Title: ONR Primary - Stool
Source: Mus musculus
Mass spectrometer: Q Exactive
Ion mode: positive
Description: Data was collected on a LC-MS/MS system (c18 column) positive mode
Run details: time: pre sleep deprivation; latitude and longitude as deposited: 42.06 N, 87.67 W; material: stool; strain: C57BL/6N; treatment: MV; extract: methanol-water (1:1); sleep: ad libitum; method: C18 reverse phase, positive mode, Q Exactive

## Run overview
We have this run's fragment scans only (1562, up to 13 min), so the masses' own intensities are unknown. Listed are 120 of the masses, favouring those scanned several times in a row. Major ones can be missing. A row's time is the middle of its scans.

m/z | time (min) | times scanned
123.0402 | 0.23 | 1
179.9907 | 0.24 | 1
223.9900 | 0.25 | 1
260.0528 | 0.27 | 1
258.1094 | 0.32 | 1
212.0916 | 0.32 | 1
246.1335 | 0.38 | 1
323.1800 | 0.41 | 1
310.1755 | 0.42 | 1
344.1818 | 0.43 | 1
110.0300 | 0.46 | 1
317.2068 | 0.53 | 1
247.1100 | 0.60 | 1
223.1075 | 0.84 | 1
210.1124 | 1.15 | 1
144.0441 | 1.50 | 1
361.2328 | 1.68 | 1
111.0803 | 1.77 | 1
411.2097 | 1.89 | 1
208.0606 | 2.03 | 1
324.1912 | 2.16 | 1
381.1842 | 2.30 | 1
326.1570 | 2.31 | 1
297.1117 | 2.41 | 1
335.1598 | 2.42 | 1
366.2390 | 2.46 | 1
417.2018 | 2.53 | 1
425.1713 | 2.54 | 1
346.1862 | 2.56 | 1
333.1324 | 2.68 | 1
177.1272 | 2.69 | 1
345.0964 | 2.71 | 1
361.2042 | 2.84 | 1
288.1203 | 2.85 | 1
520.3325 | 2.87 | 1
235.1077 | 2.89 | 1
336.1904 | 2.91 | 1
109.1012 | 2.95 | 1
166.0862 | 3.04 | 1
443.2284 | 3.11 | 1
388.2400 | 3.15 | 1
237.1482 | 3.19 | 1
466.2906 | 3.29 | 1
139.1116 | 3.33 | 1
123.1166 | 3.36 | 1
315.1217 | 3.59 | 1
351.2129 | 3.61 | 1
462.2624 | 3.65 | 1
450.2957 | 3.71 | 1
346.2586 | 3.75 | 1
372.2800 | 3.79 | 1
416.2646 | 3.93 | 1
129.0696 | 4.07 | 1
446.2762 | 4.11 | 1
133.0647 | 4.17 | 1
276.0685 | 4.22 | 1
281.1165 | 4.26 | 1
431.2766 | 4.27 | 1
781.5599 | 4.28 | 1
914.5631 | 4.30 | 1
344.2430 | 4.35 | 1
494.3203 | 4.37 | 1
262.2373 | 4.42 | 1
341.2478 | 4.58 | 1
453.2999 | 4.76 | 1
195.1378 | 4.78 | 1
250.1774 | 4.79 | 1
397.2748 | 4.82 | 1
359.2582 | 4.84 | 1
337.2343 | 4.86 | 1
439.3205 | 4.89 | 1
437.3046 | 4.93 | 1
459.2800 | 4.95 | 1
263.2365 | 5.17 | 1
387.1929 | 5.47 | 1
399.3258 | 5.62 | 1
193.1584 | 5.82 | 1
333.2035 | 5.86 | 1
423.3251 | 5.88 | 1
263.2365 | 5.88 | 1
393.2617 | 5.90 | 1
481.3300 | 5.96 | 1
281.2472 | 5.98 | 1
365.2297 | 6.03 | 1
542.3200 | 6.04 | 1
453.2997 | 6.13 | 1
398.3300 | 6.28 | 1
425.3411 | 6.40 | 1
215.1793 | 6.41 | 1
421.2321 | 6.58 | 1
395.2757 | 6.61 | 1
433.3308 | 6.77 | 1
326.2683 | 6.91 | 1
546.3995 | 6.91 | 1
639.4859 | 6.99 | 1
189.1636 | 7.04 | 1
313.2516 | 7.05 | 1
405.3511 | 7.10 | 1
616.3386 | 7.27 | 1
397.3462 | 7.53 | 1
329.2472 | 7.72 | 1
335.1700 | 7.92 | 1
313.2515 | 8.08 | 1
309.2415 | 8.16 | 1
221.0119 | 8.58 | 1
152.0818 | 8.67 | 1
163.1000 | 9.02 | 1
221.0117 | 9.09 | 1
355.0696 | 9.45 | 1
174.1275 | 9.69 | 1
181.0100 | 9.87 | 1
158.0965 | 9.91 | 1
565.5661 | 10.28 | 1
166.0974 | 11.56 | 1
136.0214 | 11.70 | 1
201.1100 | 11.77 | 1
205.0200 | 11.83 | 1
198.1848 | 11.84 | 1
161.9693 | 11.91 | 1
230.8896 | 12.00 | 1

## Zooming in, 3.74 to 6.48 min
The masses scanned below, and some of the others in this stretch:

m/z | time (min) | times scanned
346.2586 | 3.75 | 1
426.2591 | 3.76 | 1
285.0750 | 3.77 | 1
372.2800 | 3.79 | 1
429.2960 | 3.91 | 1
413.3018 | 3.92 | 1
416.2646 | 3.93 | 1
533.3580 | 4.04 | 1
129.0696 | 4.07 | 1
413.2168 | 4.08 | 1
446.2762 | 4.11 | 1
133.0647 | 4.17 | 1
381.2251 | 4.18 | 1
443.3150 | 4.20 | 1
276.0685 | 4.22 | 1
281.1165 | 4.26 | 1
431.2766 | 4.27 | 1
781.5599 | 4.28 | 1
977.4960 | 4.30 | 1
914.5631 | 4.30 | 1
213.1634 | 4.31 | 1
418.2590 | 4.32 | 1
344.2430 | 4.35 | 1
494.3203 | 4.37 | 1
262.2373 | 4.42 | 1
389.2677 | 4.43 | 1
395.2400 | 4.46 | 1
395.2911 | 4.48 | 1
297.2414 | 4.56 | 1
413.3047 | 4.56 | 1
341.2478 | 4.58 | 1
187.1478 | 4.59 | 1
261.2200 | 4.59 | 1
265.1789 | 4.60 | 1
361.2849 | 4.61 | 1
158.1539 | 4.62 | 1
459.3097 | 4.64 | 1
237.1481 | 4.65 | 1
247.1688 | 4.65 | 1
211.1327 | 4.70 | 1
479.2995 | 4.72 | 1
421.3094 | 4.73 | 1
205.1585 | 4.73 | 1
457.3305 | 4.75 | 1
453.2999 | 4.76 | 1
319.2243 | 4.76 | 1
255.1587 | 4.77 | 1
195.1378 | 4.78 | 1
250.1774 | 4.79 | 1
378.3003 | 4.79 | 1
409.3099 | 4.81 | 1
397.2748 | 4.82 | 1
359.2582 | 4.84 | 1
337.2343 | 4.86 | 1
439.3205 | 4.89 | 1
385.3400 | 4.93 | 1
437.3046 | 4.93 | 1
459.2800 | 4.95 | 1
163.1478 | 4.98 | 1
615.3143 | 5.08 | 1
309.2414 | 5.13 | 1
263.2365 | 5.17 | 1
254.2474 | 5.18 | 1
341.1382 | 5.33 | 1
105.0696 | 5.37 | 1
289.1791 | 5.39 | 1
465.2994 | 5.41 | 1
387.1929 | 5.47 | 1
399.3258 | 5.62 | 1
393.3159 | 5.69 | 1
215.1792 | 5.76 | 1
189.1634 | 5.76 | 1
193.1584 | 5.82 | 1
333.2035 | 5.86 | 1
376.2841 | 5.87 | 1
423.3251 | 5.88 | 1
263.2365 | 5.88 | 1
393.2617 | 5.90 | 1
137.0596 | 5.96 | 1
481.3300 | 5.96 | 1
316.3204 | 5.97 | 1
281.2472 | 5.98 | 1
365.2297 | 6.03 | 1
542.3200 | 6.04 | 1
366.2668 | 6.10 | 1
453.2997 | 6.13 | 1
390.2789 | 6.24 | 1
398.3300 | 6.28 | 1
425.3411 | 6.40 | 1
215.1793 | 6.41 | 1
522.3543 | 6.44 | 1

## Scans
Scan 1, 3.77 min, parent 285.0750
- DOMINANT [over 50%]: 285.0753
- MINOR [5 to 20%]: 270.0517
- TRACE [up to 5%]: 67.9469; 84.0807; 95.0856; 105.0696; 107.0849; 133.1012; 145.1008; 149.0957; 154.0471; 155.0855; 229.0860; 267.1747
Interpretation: Formula C16H12O5 ([M+H]+), rings plus double bonds: 11. No structure assigned.
Fragment ions:
285.0753: C16H13O5+ precursor
270.0517: C15H10O5+•
229.0860: C14H13O3+ loss of C2O2
155.0855: C12H11+
105.0696: C8H9+

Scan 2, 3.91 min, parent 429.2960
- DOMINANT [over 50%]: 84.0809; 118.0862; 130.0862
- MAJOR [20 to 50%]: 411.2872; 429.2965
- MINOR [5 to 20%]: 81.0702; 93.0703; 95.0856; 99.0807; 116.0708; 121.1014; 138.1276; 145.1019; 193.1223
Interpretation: Best formula C22H40N2O6 as [M+H]+; not identified further.
Fragment ions:
429.2965: C22H41N2O6+ precursor
193.1223: C12H17O2+
145.1019: C11H13+
138.1276: C9H16N+
130.0862: C6H12NO2+
121.1014: C9H13+
118.0862: C5H12NO2+
116.0708: C5H10NO2+
99.0807: C6H11O+
95.0856: C7H11+
93.0703: C7H9+
84.0809: C5H10N+
81.0702: C6H9+

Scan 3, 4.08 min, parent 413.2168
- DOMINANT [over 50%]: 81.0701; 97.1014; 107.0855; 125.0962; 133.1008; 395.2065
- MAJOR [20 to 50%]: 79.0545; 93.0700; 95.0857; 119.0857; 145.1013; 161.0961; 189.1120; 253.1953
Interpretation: Ion C21H33O8+; neutral C21H32O8, RDBE 6; structure open.
Fragment ions:
395.2065: C21H31O7+ loss of H2O
253.1953: C19H25+
189.1120: C9H17O4+
161.0961: C11H13O+
145.1013: C11H13+
133.1008: C10H13+
125.0962: C8H13O+
119.0857: C9H11+
107.0855: C8H11+
97.1014: C7H13+
95.0857: C7H11+
93.0700: C7H9+
81.0701: C6H9+
79.0545: C6H7+

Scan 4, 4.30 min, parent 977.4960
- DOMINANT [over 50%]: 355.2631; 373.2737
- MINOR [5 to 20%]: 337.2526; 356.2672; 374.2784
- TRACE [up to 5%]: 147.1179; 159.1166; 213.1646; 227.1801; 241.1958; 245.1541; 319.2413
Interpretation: Ion formula C48H81O16S2+; adduct and structure open. Class: Steroids and steroid derivatives.
Ranked candidates for C24H40O8S [2M+H]+:
Cholic acid 3-sulfate, CC(CCC(=O)O)C1CCC2C3C(O)CC4CC(OS(=O)(=O)O)CCC4(C)C3CC(O)C12C 13%
none of these 87%
Fragment ions:
373.2737: C24H37O3+
355.2631: C24H35O2+
337.2526: C24H33O+

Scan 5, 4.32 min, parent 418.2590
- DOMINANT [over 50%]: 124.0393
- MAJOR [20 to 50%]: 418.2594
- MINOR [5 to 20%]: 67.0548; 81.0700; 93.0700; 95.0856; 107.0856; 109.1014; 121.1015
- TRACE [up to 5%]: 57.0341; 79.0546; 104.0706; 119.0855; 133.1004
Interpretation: Formula C24H35NO5 ([M+H]+), rings plus double bonds: 8. No structure assigned.
Fragment ions:
418.2594: C24H36NO5+ precursor
124.0393: C6H6NO2+
121.1015: C9H13+
119.0855: C9H11+
109.1014: C8H13+
107.0856: C8H11+
95.0856: C7H11+
93.0700: C7H9+
81.0700: C6H9+
79.0546: C6H7+
67.0548: C5H7+

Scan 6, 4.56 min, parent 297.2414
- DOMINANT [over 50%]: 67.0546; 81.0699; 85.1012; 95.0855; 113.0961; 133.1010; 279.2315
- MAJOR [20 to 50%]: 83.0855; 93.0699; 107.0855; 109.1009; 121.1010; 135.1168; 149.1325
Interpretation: Ion formula C18H33O3+; adduct and structure open.
Fragment ions:
279.2315: C18H31O2+ loss of H2O
149.1325: C11H17+
135.1168: C10H15+
133.1010: C10H13+
121.1010: C9H13+
113.0961: C7H13O+
109.1009: C8H13+
107.0855: C8H11+
95.0855: C7H11+
93.0699: C7H9+
85.1012: C6H13+
83.0855: C6H11+
81.0699: C6H9+
67.0546: C5H7+

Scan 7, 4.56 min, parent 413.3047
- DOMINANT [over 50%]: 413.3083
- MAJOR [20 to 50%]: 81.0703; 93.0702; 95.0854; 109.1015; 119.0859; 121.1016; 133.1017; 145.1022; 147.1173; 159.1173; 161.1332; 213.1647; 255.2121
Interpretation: Ion formula C27H41O3+; adduct and structure open. Class: Steroids and steroid derivatives.
Ranked candidates for C27H44O5 [M+H-2H2O]+:
CC(=CCCC(C)C1CCC2C3C(O)CC4CC(O)CCC4(C)C3CC(O)C12C)C(=O)O 12%
none of these 88%
Fragment ions:
413.3083: C27H41O3+ precursor
161.1332: C12H17+
159.1173: C12H15+
147.1173: C11H15+
133.1017: C10H13+
121.1016: C9H13+
119.0859: C9H11+
109.1015: C8H13+
95.0854: C7H11+
93.0702: C7H9+
81.0703: C6H9+

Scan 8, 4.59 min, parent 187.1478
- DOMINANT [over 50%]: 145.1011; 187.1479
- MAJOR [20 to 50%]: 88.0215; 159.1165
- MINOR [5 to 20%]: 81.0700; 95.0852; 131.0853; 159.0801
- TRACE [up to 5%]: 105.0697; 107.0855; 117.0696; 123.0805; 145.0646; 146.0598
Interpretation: Ion formula C14H19+; adduct and structure open.
Fragment ions:
187.1479: C14H19+ precursor
159.1165: C12H15+ loss of C2H4
145.1011: C11H13+ loss of C3H6
131.0853: C10H11+ loss of C4H8
117.0696: C9H9+ loss of C5H10
107.0855: C8H11+ loss of C6H8
105.0697: C8H9+ loss of C6H10
95.0852: C7H11+ loss of C7H8
81.0700: C6H9+

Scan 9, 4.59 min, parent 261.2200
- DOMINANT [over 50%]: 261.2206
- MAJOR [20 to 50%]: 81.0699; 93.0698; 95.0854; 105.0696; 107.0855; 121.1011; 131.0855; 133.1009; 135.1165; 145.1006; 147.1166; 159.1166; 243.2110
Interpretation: Ion formula C18H29O+; adduct and structure open.
Fragment ions:
261.2206: C18H29O+ precursor
243.2110: C18H27+ loss of H2O
159.1166: C12H15+
147.1166: C11H15+
145.1006: C11H13+
135.1165: C10H15+
133.1009: C10H13+
131.0855: C10H11+
121.1011: C9H13+
107.0855: C8H11+
105.0696: C8H9+
95.0854: C7H11+
93.0698: C7H9+
81.0699: C6H9+

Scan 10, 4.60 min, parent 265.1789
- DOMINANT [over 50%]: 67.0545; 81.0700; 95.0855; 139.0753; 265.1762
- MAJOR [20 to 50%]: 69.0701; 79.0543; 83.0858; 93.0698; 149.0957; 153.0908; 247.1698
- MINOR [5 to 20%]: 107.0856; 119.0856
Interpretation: Ion formula C16H25O3+; adduct and structure open.
Fragment ions:
247.1698: C16H23O2+ loss of H2O
153.0908: C9H13O2+
149.0957: C10H13O+
139.0753: C8H11O2+
119.0856: C9H11+
107.0856: C8H11+
95.0855: C7H11+
93.0698: C7H9+
83.0858: C6H11+
81.0700: C6H9+
79.0543: C6H7+
69.0701: C5H9+
67.0545: C5H7+

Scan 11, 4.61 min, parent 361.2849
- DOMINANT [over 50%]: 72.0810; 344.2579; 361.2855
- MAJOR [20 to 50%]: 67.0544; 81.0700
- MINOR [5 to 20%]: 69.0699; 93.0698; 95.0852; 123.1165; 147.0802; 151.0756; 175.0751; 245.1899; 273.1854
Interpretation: Ion formula C22H37N2O2+; adduct and structure open.
Fragment ions:
361.2855: C22H37N2O2+ precursor
344.2579: C22H34NO2+ loss of NH3
273.1854: C18H25O2+ loss of C4H12N2
245.1899: C17H25O+
175.0751: C11H11O2+
151.0756: C9H11O2+
147.0802: C10H11O+
123.1165: C9H15+
95.0852: C7H11+
93.0698: C7H9+
81.0700: C6H9+
72.0810: C4H10N+
69.0699: C5H9+
67.0544: C5H7+

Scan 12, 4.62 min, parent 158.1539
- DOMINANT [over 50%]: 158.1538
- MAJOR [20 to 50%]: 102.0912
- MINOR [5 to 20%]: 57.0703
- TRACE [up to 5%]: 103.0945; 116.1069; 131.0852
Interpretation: Ion C9H20NO+, likely [M+H]+ of C9H19NO; structure open.
Fragment ions:
158.1538: C9H20NO+ precursor
102.0912: C5H12NO+ loss of C4H8
57.0703: C4H9+

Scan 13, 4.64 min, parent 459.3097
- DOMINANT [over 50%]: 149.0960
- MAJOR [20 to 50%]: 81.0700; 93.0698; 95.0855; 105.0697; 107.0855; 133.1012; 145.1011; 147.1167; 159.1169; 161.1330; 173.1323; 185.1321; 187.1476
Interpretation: Ion formula C28H43O5+; adduct and structure open.
Fragment ions:
187.1476: C14H19+
185.1321: C14H17+
173.1323: C13H17+
161.1330: C12H17+
159.1169: C12H15+
149.0960: C10H13O+
147.1167: C11H15+
145.1011: C11H13+
133.1012: C10H13+
107.0855: C8H11+
105.0697: C8H9+
95.0855: C7H11+
93.0698: C7H9+
81.0700: C6H9+

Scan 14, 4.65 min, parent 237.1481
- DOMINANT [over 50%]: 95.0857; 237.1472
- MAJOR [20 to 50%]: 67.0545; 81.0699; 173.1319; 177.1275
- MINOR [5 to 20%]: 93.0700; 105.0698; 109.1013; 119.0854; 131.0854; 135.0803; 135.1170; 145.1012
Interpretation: Ion formula C14H21O3+; adduct and structure open.
Fragment ions:
237.1472: C14H21O3+ precursor
177.1275: C12H17O+ loss of C2H4O2
173.1319: C13H17+ loss of CH2O2 + H2O
145.1012: C11H13+ loss of C3H8O3
135.1170: C10H15+
135.0803: C9H11O+
131.0854: C10H11+
119.0854: C9H11+
109.1013: C8H13+
105.0698: C8H9+
95.0857: C7H11+
93.0700: C7H9+
81.0699: C6H9+
67.0545: C5H7+

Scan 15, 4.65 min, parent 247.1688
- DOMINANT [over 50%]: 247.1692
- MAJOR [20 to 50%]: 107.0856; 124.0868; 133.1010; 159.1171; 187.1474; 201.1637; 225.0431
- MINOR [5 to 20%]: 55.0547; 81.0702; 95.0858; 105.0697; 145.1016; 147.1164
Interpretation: Ion formula C16H23O2+; adduct and structure open.
Fragment ions:
247.1692: C16H23O2+ precursor
201.1637: C15H21+ loss of CH2O2
187.1474: C14H19+ loss of C2H4O2
159.1171: C12H15+ loss of C4H8O2
147.1164: C11H15+
145.1016: C11H13+
133.1010: C10H13+
107.0856: C8H11+
105.0697: C8H9+
95.0858: C7H11+
81.0702: C6H9+
55.0547: C4H7+

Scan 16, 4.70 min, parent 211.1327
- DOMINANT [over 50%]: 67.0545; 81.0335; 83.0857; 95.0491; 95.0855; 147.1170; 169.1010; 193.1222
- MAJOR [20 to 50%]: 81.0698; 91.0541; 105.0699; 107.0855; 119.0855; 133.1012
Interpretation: Ion formula C12H19O3+; adduct and structure open.
Fragment ions:
193.1222: C12H17O2+ loss of H2O
147.1170: C11H15+ loss of CH2O2 + H2O
133.1012: C10H13+ loss of C2H6O3
119.0855: C9H11+ loss of C3H8O3
107.0855: C8H11+
105.0699: C8H9+
95.0855: C7H11+
95.0491: C6H7O+
91.0541: C7H7+
83.0857: C6H11+
81.0698: C6H9+
81.0335: C5H5O+
67.0545: C5H7+

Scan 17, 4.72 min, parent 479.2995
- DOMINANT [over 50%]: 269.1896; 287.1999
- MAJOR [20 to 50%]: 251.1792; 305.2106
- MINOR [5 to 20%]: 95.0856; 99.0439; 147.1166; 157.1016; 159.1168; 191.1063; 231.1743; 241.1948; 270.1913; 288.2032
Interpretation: Ion formula C27H43O7+; adduct and structure open. Class: Steroids and steroid derivatives.
Fragment ions:
305.2106: C19H29O3+
287.1999: C19H27O2+
269.1896: C19H25O+
251.1792: C19H23+
241.1948: C18H25+
231.1743: C16H23O+
191.1063: C12H15O2+
159.1168: C12H15+
157.1016: C12H13+
147.1166: C11H15+
99.0439: C5H7O2+
95.0856: C7H11+

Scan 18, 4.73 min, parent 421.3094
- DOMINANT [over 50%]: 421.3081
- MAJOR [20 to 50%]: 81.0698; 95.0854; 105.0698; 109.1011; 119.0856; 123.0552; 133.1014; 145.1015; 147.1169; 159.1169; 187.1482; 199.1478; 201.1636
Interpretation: Ion formula C29H41O2+; adduct and structure open.
Fragment ions:
421.3081: C29H41O2+ precursor
201.1636: C15H21+
199.1478: C15H19+
187.1482: C14H19+
159.1169: C12H15+
147.1169: C11H15+
145.1015: C11H13+
133.1014: C10H13+
119.0856: C9H11+
109.1011: C8H13+
105.0698: C8H9+
95.0854: C7H11+
81.0698: C6H9+

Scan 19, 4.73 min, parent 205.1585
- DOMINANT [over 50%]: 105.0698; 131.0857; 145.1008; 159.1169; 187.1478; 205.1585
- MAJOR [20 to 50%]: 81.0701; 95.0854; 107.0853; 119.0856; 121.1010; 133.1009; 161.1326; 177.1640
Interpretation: Ion formula C14H21O+; adduct and structure open.
Fragment ions:
205.1585: C14H21O+ precursor
187.1478: C14H19+ loss of H2O
177.1640: C13H21+ loss of CO
161.1326: C12H17+ loss of C2H4O
159.1169: C12H15+ loss of C2H6O
145.1008: C11H13+ loss of C3H8O
133.1009: C10H13+ loss of C4H8O
131.0857: C10H11+ loss of C4H10O
121.1010: C9H13+ loss of C5H8O
119.0856: C9H11+ loss of C5H10O
107.0853: C8H11+ loss of C6H10O
105.0698: C8H9+
95.0854: C7H11+
81.0701: C6H9+

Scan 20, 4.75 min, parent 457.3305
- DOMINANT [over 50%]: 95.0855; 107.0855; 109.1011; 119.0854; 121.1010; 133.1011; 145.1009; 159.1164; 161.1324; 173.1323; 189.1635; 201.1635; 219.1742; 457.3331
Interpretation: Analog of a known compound (CC(=CCCC(C)C1CCC2(C)C3=CCC4C(C)(C)C(=O)CCC4(C)C3CCC12C)C(=O)O); mass difference +1.9793, +O -CH2. Ion C29H45O4+, neutral C29H44O4. The scaffold is a hypothesis.
Fragment ions:
457.3331: C29H45O4+ precursor
201.1635: C15H21+
189.1635: C14H21+
173.1323: C13H17+
161.1324: C12H17+
159.1164: C12H15+
145.1009: C11H13+
133.1011: C10H13+
121.1010: C9H13+
119.0854: C9H11+
109.1011: C8H13+
107.0855: C8H11+
95.0855: C7H11+

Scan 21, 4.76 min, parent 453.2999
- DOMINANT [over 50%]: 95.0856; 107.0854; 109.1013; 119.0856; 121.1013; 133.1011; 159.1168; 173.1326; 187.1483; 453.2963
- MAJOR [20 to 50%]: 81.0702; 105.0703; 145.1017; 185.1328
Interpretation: Level 3: related to the [M+H]+ ion of a known compound, CC1(C(=O)O)CCC2(C)CCC3(C)C(=C2C1)CC(=O)C1C2(C)CCC(=O)C(C)(C)C2CCC13C, with -CH4 (-16.0313 Da). Likely C29H40O4, observed as [M+H]+. The link is tentative.
Fragment ions:
453.2963: C29H41O4+ precursor
187.1483: C14H19+
173.1326: C13H17+
159.1168: C12H15+
145.1017: C11H13+
133.1011: C10H13+
121.1013: C9H13+
119.0856: C9H11+
109.1013: C8H13+
107.0854: C8H11+
105.0703: C8H9+
95.0856: C7H11+
81.0702: C6H9+

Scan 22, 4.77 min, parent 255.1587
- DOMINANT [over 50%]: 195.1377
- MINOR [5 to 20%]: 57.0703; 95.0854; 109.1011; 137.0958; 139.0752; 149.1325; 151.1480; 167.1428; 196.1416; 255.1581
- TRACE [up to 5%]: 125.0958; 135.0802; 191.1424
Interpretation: Ion C14H23O4+, likely [M+H]+ of C14H22O4; structure open.
Fragment ions:
255.1581: C14H23O4+ precursor
195.1377: C12H19O2+ loss of C2H4O2
191.1424: C13H19O+ loss of CH2O2 + H2O
167.1428: C11H19O+ loss of C3H4O3
151.1480: C11H19+
149.1325: C11H17+
139.0752: C8H11O2+
137.0958: C9H13O+
135.0802: C9H11O+
125.0958: C8H13O+
109.1011: C8H13+
95.0854: C7H11+
57.0703: C4H9+

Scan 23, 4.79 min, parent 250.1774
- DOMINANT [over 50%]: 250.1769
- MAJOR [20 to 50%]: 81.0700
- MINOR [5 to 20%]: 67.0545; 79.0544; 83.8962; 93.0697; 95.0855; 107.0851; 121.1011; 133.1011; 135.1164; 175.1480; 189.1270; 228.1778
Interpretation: Ion formula C13H25NNaO2+; adduct and structure open. Another ion of the same compound would help confirm this.
Fragment ions:
250.1769: C13H25NNaO2+ precursor
175.1480: C13H19+
135.1164: C10H15+
133.1011: C10H13+
121.1011: C9H13+
107.0851: C8H11+
95.0855: C7H11+
93.0697: C7H9+
81.0700: C6H9+
79.0544: C6H7+
67.0545: C5H7+

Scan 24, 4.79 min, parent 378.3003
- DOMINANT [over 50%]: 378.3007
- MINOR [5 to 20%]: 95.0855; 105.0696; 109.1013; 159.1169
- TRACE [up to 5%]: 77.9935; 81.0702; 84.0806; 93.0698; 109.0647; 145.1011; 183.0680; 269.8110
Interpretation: Ion formula C23H40NO3+; adduct and structure open.
Fragment ions:
378.3007: C23H40NO3+ precursor
159.1169: C12H15+
145.1011: C11H13+
109.1013: C8H13+
109.0647: C7H9O+
105.0696: C8H9+
95.0855: C7H11+
93.0698: C7H9+
84.0806: C5H10N+
81.0702: C6H9+

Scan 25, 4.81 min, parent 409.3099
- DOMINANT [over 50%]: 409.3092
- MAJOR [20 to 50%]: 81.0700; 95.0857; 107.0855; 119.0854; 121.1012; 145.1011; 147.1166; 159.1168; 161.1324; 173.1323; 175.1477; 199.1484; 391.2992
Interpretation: Ion formula C28H41O2+; adduct and structure open.
Fragment ions:
409.3092: C28H41O2+ precursor
391.2992: C28H39O+ loss of H2O
199.1484: C15H19+
175.1477: C13H19+
173.1323: C13H17+
161.1324: C12H17+
159.1168: C12H15+
147.1166: C11H15+
145.1011: C11H13+
121.1012: C9H13+
119.0854: C9H11+
107.0855: C8H11+
95.0857: C7H11+
81.0700: C6H9+

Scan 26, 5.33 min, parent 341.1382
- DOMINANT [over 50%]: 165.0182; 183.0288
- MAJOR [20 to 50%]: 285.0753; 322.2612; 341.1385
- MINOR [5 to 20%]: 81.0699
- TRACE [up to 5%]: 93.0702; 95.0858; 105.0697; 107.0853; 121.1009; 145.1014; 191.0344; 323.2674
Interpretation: Ion formula C20H21O5+; adduct and structure open. Class: Flavonoids.
Fragment ions:
341.1385: C20H21O5+ precursor
285.0753: C16H13O5+ loss of C4H8
183.0288: C8H7O5+
165.0182: C8H5O4+
145.1014: C11H13+
95.0858: C7H11+
81.0699: C6H9+

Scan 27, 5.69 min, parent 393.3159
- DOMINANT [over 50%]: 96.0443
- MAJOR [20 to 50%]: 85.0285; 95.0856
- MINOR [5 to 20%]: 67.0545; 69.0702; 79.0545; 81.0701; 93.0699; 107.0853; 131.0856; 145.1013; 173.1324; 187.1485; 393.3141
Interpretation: Small ions: 173.1324 C13H17+, 145.1013 C11H13+, 131.0856 C10H11+, 107.0853 C8H11+, 96.0443 C5H6NO+, 95.0856 C7H11+, 93.0699 C7H9+, 85.0285 C4H5O2+, 81.0701 C6H9+, 79.0545 C6H7+, 69.0702 C5H9+, 67.0545 C5H7+.

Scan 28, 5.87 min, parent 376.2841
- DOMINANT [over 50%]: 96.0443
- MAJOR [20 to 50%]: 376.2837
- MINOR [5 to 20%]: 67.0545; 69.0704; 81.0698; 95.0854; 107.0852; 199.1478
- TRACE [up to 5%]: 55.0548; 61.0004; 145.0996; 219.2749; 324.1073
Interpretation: Ion formula C23H38NO3+; adduct and structure open.
Fragment ions:
376.2837: C23H38NO3+ precursor
199.1478: C15H19+
107.0852: C8H11+
96.0443: C5H6NO+
95.0854: C7H11+
81.0698: C6H9+
69.0704: C5H9+
67.0545: C5H7+

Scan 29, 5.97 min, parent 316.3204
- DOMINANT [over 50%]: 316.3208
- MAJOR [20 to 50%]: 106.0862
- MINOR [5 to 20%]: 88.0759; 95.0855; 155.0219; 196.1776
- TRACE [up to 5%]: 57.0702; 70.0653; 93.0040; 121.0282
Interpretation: Best ion formula, uncertain: C19H42NO2+.
Fragment ions:
316.3208: C19H42NO2+ precursor
106.0862: C4H12NO2+
95.0855: C7H11+
88.0759: C4H10NO+
70.0653: C4H8N+
57.0702: C4H9+

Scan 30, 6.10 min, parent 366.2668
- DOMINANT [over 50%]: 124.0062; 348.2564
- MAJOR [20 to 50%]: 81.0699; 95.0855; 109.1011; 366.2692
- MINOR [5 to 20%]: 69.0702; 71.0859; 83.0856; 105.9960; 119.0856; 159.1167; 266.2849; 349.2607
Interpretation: Ion C18H40NO4S+, likely [M+H]+ of C18H39NO4S; structure open.
Ranked candidates for C18H39NO4S [M+H]+:
2-amino-3-hydroxy-octadecane-1-sulfonate, CCCCCCCCCCCCCCCC(O)C(N)CS(=O)(=O)O 49%
none of these 51%
Fragment ions:
366.2692: C18H40NO4S+ precursor
348.2564: C18H38NO3S+ loss of H2O
266.2849: C18H36N+
159.1167: C12H15+
124.0062: C2H6NO3S+
119.0856: C9H11+
109.1011: C8H13+
105.9960: C2H4NO2S+
95.0855: C7H11+
83.0856: C6H11+
81.0699: C6H9+
71.0859: C5H11+
69.0702: C5H9+

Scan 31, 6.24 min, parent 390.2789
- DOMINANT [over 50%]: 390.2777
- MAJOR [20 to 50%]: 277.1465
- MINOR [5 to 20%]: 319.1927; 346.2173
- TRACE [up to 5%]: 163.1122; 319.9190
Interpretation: Best ion formula, uncertain: C27H36NO+.
Ranked candidates for C27H35NO [M+H]+:
CC(C)(C)C1=CC(=Cc2cc3c4c(c2)CCCN4CCC3)C=C(C(C)(C)C)C1=O 12%
5-octyl-7-phenylmethoxy-2,3,4,5-tetrahydro-1H-carbazole, CCCCCCCCC1C=C(OCc2ccccc2)C=C2N=C3CCCCC3=C21 5%
CCC(C)(C=Cc1ccc2[nH]c3ccc(C(C)(CC)CC)cc3c(=O)c2c1)CC 5%
none of these 78%
Fragment ions:
390.2777: C27H36NO+ precursor
346.2173: C24H28NO+ loss of C3H8
319.1927: C22H25NO+•
277.1465: C19H19NO+•
163.1122: C11H15O+

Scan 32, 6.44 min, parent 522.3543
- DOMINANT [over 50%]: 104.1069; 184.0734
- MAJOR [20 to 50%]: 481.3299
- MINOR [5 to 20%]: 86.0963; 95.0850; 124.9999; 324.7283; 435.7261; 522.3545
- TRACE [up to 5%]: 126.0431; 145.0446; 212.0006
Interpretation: Ion formula C26H53NO7P+; adduct and structure open. Class: Glycerophospholipids.
Fragment ions:
522.3545: C26H53NO7P+ precursor
481.3299: C24H50O7P+ loss of C2H3N
184.0734: C5H15NO4P+
124.9999: C2H6O4P+
104.1069: C5H14NO+
95.0850: C7H11+
86.0963: C5H12N+

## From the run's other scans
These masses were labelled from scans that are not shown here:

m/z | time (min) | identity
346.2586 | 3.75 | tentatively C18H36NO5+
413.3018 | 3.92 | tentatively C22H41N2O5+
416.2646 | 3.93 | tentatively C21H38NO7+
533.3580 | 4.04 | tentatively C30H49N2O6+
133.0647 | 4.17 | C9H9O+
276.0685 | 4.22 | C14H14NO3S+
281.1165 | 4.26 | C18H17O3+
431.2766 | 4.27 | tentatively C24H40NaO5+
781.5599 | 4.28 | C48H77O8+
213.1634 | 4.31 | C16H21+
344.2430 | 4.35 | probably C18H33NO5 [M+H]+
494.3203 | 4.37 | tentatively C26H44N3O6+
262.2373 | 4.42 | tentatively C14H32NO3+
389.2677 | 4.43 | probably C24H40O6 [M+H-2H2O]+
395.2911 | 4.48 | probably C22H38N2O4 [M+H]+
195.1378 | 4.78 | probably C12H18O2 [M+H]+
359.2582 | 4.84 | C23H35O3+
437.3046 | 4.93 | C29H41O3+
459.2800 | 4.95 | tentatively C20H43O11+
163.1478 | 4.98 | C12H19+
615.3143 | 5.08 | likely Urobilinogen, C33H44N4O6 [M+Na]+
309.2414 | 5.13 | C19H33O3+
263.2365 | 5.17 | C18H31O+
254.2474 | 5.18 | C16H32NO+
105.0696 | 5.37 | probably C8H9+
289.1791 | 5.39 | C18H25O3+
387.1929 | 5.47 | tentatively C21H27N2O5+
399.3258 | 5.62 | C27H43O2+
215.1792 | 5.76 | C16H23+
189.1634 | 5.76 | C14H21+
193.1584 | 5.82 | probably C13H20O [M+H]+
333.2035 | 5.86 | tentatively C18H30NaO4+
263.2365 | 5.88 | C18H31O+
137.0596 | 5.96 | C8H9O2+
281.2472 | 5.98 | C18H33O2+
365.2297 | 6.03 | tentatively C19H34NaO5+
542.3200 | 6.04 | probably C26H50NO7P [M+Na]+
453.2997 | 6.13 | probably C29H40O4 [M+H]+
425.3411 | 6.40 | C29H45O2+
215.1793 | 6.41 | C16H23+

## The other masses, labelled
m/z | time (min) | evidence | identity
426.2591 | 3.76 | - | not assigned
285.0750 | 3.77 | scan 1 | probably C16H12O5 [M+H]+
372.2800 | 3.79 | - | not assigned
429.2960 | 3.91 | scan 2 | probably C22H40N2O6 [M+H]+
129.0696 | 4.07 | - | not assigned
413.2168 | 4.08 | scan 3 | C21H33O8+
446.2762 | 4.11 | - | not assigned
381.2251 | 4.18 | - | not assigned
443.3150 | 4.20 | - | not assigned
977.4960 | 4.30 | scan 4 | C48H81O16S2+
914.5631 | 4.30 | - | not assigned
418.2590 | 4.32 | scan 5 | probably C24H35NO5 [M+H]+
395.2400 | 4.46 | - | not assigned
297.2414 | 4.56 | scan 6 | C18H33O3+
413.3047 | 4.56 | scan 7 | C27H41O3+
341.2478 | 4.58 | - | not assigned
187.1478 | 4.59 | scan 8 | C14H19+
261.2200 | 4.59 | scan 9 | C18H29O+
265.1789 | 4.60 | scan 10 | C16H25O3+
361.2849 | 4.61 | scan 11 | C22H37N2O2+
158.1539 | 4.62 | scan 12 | probably C9H19NO [M+H]+
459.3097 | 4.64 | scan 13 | C28H43O5+
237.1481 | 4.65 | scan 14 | C14H21O3+
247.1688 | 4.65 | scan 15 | C16H23O2+
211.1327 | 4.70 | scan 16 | C12H19O3+
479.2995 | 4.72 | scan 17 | C27H43O7+
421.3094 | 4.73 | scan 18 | C29H41O2+
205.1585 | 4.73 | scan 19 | C14H21O+
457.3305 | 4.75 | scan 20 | C29H45O4+
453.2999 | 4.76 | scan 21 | probably C29H40O4 [M+H]+
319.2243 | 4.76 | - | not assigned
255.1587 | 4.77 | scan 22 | probably C14H22O4 [M+H]+
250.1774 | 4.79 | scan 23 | probably C13H25NNaO2+
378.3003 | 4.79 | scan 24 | C23H40NO3+
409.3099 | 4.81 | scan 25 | C28H41O2+
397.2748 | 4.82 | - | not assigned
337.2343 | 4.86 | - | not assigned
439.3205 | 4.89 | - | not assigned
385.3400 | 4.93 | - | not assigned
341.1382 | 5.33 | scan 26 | C20H21O5+
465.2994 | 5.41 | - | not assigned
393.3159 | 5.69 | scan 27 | not assigned
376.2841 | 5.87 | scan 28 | C23H38NO3+
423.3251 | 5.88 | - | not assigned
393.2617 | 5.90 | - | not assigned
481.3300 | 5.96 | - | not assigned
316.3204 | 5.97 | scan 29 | tentatively C19H42NO2+
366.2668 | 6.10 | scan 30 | probably C18H39NO4S [M+H]+
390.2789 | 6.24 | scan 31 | tentatively C27H36NO+
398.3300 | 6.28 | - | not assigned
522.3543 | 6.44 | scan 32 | C26H53NO7P+